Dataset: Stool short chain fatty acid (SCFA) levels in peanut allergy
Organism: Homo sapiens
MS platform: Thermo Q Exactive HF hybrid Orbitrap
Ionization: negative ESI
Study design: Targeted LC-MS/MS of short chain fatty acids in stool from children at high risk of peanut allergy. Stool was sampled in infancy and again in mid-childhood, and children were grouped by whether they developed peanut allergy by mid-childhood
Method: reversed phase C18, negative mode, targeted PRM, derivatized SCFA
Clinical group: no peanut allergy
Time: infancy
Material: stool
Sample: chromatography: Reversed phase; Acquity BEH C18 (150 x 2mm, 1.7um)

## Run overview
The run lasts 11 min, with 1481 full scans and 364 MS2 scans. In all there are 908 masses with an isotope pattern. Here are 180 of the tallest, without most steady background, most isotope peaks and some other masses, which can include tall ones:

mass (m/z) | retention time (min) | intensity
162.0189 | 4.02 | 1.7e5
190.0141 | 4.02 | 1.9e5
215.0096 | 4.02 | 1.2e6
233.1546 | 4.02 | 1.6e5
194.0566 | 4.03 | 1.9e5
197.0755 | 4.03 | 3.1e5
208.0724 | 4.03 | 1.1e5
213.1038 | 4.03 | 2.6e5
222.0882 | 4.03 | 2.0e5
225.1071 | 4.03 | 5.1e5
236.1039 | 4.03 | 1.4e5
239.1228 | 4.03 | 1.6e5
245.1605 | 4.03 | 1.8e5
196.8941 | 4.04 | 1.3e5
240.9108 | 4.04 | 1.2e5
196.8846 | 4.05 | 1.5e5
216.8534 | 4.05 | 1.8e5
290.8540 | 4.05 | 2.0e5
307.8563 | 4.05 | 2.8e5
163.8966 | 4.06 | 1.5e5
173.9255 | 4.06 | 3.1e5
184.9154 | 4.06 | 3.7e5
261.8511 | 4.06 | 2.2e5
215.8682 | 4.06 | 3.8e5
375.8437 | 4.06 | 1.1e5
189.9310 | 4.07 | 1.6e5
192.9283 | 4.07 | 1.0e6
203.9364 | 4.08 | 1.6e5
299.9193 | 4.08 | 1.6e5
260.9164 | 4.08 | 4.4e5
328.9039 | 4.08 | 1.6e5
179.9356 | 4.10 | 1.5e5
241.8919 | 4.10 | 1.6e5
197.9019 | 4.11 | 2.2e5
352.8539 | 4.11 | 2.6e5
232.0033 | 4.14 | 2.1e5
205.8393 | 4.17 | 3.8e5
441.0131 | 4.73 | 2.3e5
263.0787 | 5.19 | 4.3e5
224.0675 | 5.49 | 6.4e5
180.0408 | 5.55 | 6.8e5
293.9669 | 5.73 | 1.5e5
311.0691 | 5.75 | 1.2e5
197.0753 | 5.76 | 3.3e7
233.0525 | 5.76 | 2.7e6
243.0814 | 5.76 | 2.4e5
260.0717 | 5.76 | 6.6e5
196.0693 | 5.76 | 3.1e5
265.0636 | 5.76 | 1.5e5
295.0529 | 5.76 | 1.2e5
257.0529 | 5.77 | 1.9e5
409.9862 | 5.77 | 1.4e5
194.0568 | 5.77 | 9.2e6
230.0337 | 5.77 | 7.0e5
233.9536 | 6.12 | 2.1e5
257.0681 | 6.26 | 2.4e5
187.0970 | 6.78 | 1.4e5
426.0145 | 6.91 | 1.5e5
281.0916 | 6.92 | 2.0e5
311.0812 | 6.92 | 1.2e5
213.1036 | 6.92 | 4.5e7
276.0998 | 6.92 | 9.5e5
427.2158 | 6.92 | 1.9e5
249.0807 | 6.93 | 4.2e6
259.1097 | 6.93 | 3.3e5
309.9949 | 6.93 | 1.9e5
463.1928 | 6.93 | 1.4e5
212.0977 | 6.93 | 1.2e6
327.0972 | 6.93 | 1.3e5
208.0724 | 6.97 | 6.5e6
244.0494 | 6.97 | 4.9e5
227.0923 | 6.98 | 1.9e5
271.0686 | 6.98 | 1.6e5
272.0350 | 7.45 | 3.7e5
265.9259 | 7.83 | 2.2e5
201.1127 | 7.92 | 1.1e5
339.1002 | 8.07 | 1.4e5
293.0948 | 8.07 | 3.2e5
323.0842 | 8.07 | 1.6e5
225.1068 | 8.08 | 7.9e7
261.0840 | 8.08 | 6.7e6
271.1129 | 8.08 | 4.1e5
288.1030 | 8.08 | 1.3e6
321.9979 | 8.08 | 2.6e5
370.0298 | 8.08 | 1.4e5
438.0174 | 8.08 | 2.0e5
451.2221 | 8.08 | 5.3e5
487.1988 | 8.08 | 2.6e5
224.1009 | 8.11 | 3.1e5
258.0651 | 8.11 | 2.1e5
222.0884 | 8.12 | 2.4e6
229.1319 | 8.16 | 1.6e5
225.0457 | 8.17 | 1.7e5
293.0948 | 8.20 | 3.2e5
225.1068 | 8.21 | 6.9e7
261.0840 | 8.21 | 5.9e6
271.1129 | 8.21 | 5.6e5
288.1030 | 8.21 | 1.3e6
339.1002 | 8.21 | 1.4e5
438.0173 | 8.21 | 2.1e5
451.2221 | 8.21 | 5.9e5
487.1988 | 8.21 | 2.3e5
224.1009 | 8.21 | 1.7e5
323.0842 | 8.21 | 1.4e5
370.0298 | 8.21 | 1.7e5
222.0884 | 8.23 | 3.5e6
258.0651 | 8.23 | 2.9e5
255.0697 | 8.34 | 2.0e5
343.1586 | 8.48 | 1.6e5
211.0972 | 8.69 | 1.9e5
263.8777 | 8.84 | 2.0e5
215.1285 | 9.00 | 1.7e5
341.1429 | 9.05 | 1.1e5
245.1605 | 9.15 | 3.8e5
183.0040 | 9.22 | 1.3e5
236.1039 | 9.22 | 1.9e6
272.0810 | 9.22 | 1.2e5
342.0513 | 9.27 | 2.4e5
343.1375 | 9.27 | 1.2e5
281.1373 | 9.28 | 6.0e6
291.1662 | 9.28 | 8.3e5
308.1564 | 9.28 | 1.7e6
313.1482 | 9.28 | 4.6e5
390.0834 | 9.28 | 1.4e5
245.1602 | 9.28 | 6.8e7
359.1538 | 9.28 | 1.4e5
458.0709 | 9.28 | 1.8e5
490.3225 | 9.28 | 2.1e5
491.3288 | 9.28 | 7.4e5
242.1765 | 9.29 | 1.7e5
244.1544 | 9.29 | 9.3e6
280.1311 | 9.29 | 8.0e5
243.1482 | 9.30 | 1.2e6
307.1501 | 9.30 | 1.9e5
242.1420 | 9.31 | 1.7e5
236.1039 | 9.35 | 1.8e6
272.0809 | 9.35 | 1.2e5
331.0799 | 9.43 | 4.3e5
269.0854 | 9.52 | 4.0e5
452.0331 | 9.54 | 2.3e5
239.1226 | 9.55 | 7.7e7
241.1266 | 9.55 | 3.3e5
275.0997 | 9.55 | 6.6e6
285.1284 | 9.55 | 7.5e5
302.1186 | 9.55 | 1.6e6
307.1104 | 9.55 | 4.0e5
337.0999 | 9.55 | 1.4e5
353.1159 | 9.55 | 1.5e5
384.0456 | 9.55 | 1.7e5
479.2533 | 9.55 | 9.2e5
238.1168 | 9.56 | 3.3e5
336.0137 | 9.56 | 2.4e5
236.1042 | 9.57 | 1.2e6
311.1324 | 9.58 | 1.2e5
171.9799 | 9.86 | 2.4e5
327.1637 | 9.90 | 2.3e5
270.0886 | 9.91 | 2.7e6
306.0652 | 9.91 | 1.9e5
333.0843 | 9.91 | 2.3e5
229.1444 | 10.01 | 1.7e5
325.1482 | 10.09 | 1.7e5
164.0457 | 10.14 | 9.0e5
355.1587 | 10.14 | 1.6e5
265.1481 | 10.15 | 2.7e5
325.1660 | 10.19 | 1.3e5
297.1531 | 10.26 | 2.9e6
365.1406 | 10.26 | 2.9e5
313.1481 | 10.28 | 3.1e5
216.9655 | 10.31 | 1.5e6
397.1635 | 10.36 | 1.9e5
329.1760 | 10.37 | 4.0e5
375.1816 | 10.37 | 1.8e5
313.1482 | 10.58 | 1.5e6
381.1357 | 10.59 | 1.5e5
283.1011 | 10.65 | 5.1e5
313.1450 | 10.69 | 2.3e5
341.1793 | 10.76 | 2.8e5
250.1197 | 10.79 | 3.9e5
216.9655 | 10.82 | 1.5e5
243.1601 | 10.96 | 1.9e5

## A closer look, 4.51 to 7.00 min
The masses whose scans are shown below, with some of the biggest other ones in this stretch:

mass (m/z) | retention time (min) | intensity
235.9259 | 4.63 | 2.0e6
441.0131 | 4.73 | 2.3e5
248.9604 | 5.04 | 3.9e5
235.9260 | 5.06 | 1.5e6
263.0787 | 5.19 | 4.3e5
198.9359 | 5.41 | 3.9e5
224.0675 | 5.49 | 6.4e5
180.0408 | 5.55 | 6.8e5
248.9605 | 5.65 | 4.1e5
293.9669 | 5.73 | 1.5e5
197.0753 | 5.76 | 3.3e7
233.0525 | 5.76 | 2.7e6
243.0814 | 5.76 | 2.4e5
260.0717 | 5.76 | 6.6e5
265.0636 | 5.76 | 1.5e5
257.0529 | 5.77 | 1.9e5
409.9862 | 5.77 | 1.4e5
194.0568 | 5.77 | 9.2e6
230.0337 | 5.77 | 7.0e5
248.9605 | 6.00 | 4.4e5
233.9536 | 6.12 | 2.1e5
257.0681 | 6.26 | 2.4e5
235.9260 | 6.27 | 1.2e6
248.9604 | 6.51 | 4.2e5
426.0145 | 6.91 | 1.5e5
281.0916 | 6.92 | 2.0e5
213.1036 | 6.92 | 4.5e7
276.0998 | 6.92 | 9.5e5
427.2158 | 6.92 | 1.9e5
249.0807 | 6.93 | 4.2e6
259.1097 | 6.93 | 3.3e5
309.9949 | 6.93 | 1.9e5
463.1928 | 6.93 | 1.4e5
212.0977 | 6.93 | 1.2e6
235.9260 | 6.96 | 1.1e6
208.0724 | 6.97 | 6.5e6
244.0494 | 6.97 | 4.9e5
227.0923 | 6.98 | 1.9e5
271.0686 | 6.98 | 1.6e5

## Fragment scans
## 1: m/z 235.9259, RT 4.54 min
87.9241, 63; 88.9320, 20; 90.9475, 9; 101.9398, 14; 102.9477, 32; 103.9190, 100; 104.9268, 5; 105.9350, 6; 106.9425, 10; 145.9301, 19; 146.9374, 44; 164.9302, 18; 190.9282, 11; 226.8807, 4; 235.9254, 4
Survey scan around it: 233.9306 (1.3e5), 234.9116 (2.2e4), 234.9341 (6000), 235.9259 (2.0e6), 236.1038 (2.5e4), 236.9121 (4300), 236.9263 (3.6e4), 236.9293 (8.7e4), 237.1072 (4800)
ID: Likely inorganic or metal-containing ion. Confidence 0.80.

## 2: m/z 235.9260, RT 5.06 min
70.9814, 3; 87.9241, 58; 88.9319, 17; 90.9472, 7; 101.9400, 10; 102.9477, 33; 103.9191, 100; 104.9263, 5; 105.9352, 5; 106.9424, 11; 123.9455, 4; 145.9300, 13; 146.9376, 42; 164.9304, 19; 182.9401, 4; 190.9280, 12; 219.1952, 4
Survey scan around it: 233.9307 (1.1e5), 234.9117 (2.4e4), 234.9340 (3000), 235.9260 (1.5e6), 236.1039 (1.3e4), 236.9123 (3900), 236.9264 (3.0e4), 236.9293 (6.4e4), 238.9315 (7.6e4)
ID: Likely inorganic or metal-containing ion. Confidence 0.80.

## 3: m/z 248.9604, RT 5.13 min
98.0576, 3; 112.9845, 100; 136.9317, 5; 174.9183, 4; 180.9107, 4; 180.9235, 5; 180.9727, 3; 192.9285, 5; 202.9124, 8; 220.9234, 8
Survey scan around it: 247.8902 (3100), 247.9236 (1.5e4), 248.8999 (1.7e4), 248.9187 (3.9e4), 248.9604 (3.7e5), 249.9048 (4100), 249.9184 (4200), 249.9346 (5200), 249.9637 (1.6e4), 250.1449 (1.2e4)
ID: Likely inorganic or metal-containing ion. Confidence 0.80.

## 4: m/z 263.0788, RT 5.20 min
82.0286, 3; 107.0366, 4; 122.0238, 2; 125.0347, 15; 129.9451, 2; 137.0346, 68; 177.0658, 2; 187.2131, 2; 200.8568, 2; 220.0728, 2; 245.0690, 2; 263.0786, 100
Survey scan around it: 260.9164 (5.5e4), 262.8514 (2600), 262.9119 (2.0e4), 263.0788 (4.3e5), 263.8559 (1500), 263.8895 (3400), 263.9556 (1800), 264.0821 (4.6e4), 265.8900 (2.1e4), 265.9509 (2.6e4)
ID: Best ion formula, uncertain: C11H11N4O4-. Confidence 0.85.
Assigned peaks: 263.0786 precursor; 137.0346 C6H5N2O2-; 125.0347 C5H5N2O2-; 107.0366 C4H3N4-

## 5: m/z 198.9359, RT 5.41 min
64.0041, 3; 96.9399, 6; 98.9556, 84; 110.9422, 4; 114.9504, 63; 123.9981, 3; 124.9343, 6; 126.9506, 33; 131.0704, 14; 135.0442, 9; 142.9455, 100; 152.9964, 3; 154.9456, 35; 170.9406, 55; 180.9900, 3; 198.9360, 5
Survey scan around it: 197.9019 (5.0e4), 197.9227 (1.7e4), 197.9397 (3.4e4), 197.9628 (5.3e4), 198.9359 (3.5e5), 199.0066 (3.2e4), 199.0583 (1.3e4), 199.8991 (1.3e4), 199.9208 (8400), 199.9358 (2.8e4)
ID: Likely inorganic or metal-containing ion. Confidence 0.80.

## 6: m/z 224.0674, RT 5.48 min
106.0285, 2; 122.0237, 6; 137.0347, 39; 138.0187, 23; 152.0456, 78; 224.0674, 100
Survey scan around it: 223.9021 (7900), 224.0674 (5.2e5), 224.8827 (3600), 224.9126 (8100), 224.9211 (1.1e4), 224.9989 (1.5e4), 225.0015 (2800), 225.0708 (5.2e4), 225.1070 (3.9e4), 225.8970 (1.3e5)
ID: Likely 2-hydroxy-N'-(4-nitrophenyl)propanehydrazide, CC(O)C(=O)NNc1ccc([N+](=O)[O-])cc1 (C9H11N3O4, [M-H]-). Confidence 0.72. Class: Benzene and substituted derivatives.
Candidates for C9H11N3O4 [M-H]-, with the chance of each: 2-hydroxy-N'-(4-nitrophenyl)propanehydrazide, CC(O)C(=O)NNc1ccc([N+](=O)[O-])cc1: 0.72; not listed: 0.28
Assigned peaks: 224.0674 precursor; 152.0456 C6H6N3O2- (piece *NNc1ccc([N+](=O)[O-])cc1); 138.0187 C6H4NO3- (C3H6N2O lost); 137.0347 C6H5N2O2- (piece *Nc1ccc([N+](=O)[O-])cc1); 122.0237 C6H4NO2- (piece *c1ccc([N+](=O)[O-])cc1)

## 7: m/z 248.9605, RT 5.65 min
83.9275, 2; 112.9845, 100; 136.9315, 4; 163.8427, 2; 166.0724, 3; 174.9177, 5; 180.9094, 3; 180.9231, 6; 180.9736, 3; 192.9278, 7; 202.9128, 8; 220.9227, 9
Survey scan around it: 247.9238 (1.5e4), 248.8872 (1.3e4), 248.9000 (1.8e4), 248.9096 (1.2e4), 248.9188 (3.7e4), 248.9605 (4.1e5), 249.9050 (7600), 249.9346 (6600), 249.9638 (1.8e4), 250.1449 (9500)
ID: Likely inorganic or metal-containing ion. Confidence 0.80.

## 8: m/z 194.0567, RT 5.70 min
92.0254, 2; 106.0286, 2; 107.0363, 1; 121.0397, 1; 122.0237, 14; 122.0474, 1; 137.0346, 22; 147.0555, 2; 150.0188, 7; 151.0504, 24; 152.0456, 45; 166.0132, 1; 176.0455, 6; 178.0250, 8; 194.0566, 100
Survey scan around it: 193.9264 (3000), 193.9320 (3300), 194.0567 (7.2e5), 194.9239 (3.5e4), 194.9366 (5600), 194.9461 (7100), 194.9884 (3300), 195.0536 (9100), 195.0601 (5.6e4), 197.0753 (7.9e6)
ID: [M-H]- of C8H9N3O3; a weak lead is N'-(4-nitrophenyl)acetohydrazide, CC(=O)NNc1ccc([N+](=O)[O-])cc1 or something close to it. Confidence 0.51.
Candidates for C8H9N3O3 [M-H]-, with the chance of each: N'-(4-nitrophenyl)acetohydrazide, CC(=O)NNc1ccc([N+](=O)[O-])cc1: 0.16; not listed: 0.84
Assigned peaks: 194.0566 precursor; 178.0250 C7H4N3O3- (CH4 lost); 176.0455 C8H6N3O2- (H2O lost); 152.0456 C6H6N3O2- (C2H2O lost); 151.0504 C7H7N2O2- (HNCO lost); 150.0188 C7H4NO3- (CH4N2 lost); 137.0346 C6H5N2O2- (C2H3NO lost); 122.0237 C6H4NO2- (C2H4N2O lost); 106.0286 C6H4NO- (C2H4N2O2 lost); 92.0254 C4H2N3-

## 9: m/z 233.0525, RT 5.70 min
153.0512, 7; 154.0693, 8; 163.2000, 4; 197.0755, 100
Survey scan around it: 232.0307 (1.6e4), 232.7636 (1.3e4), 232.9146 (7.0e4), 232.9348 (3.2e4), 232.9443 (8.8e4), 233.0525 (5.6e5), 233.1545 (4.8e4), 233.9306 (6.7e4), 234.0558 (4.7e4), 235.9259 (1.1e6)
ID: Best ion formula, uncertain: C9H14ClN2OS-. This scan alone may not settle the call. Confidence 0.81.
Assigned peaks: 197.0755 C9H13N2OS- (HCl lost); 154.0693 C8H12NS- (CH2ClNO lost)

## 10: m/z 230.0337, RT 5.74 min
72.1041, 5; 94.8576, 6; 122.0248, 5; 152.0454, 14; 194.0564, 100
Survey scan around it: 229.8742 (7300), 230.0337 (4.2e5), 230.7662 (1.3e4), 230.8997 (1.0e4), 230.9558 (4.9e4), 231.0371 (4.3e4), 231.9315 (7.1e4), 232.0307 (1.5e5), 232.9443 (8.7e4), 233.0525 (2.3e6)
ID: Comes out with scan 8, and together they fit one molecule, C8H9N3O3, as [M-H]- there and [M+Cl]- here. The ion is then C8H9ClN3O3-.
Assigned peaks: 194.0564 C8H8N3O3- (HCl lost); 152.0454 C6H6N3O2- (C2H3ClO lost); 122.0248 C6H4NO2-

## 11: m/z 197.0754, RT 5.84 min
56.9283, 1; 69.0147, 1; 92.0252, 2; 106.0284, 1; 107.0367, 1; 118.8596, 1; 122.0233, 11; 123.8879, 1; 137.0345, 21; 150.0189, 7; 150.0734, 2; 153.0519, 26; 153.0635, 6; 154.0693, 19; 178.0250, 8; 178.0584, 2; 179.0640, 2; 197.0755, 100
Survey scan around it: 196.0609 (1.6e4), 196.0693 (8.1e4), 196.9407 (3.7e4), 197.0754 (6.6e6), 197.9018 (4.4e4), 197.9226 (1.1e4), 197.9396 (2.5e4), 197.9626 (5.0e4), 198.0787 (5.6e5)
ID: Comes out with scan 9, and together they fit one molecule, C9H14N2OS, as [M+Cl]- there and [M-H]- here. Without that clue: Precursor loses HNCO to 154.0693.

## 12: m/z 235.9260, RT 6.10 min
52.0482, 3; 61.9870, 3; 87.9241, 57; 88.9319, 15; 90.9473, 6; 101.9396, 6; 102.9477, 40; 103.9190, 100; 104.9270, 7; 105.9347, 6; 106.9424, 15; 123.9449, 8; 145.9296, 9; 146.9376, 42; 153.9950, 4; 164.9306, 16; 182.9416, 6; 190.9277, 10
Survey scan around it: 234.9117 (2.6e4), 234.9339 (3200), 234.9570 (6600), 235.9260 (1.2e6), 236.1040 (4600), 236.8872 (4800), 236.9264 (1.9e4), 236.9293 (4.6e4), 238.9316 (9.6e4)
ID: Likely inorganic or metal-containing ion. Confidence 0.80.

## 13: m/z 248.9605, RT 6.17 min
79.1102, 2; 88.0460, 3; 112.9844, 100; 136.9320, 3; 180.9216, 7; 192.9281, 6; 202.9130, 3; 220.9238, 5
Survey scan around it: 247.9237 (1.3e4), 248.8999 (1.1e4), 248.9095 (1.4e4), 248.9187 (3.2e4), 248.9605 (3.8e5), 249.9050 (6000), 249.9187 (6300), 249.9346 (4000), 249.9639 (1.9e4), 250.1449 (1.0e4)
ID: Likely inorganic or metal-containing ion. Confidence 0.80.

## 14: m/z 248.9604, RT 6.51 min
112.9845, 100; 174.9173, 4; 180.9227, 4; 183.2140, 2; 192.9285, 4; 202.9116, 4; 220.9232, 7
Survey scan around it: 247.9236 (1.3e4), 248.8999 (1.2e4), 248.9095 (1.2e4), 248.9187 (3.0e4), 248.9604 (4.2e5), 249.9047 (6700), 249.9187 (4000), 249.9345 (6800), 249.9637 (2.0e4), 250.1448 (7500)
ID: Likely inorganic or metal-containing ion. Confidence 0.80.

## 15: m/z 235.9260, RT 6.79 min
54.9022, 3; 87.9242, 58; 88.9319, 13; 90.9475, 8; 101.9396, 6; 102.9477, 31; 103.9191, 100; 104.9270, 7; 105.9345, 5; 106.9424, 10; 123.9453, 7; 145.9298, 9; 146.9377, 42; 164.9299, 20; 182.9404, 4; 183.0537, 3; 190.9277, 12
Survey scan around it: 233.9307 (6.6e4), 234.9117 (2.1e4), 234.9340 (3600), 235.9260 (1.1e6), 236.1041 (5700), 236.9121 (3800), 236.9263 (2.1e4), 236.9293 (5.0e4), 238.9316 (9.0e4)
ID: Likely inorganic or metal-containing ion. Confidence 0.80.

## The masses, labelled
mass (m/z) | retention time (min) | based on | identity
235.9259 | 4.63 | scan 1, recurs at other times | probably an inorganic or metal-containing ion (perhaps background, or a peak's tail)
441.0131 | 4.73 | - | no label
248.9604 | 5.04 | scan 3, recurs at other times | probably an inorganic or metal-containing ion (perhaps background, or a peak's tail)
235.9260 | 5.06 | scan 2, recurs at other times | probably an inorganic or metal-containing ion (perhaps background, or a peak's tail)
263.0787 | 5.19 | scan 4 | tentatively C11H11N4O4-
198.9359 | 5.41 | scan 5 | probably an inorganic or metal-containing ion
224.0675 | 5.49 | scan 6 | likely 2-hydroxy-N'-(4-nitrophenyl)propanehydrazide, C9H11N3O4 [M-H]-
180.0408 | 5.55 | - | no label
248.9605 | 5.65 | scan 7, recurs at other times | probably an inorganic or metal-containing ion (perhaps background, or a peak's tail)
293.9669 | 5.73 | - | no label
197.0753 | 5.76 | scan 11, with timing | probably [M-H]- of the molecule that gives 233.0525 (tentatively C9H14N2OS)
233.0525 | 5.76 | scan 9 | tentatively C9H14ClN2OS-, which with 197.0753, 243.0814, 260.0717 and 265.0636 fits [M+Cl]- of C9H14N2OS
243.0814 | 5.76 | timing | probably [M+HCOO]- of the molecule that gives 233.0525 (tentatively C9H14N2OS)
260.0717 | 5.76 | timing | probably [M+NO3]- of the molecule that gives 233.0525 (tentatively C9H14N2OS)
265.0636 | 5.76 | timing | probably [M-H+HCOONa]- of the molecule that gives 233.0525 (tentatively C9H14N2OS)
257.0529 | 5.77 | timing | probably [M+NO3]- of the molecule that gives 194.0568 (tentatively N'-(4-nitrophenyl)acetohydrazide or an isomer)
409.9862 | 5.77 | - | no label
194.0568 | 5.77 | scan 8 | tentatively N'-(4-nitrophenyl)acetohydrazide or an isomer, C8H9N3O3 [M-H]-
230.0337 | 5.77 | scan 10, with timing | probably [M+Cl]- of the molecule that gives 194.0568 (tentatively N'-(4-nitrophenyl)acetohydrazide or an isomer)
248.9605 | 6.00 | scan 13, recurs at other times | probably an inorganic or metal-containing ion (perhaps background, or a peak's tail)
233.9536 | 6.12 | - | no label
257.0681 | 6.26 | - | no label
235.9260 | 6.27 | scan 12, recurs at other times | probably an inorganic or metal-containing ion (perhaps background, or a peak's tail)
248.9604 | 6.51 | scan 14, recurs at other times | probably an inorganic or metal-containing ion (perhaps background, or a peak's tail)
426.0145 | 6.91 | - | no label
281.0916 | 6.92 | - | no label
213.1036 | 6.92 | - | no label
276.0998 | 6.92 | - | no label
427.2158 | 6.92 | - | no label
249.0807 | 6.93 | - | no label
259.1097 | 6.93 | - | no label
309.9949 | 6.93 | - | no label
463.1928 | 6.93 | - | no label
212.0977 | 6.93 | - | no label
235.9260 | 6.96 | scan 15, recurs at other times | probably an inorganic or metal-containing ion (perhaps background, or a peak's tail)
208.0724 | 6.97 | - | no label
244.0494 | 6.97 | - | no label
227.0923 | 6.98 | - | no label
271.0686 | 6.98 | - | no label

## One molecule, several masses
- At 5.76 min, 5 masses probably come from one molecule, C9H14N2OS: 233.0525 [M+Cl]-, 197.0753 [M-H]-, 243.0814 [M+HCOO]-, 260.0717 [M+NO3]- and 265.0636 [M-H+HCOONa]-.
- At 5.77 min, 3 masses probably come from one molecule, tentatively N'-(4-nitrophenyl)acetohydrazide or an isomer (C8H9N3O3): 194.0568 [M-H]-, 230.0337 [M+Cl]- and 257.0529 [M+NO3]-.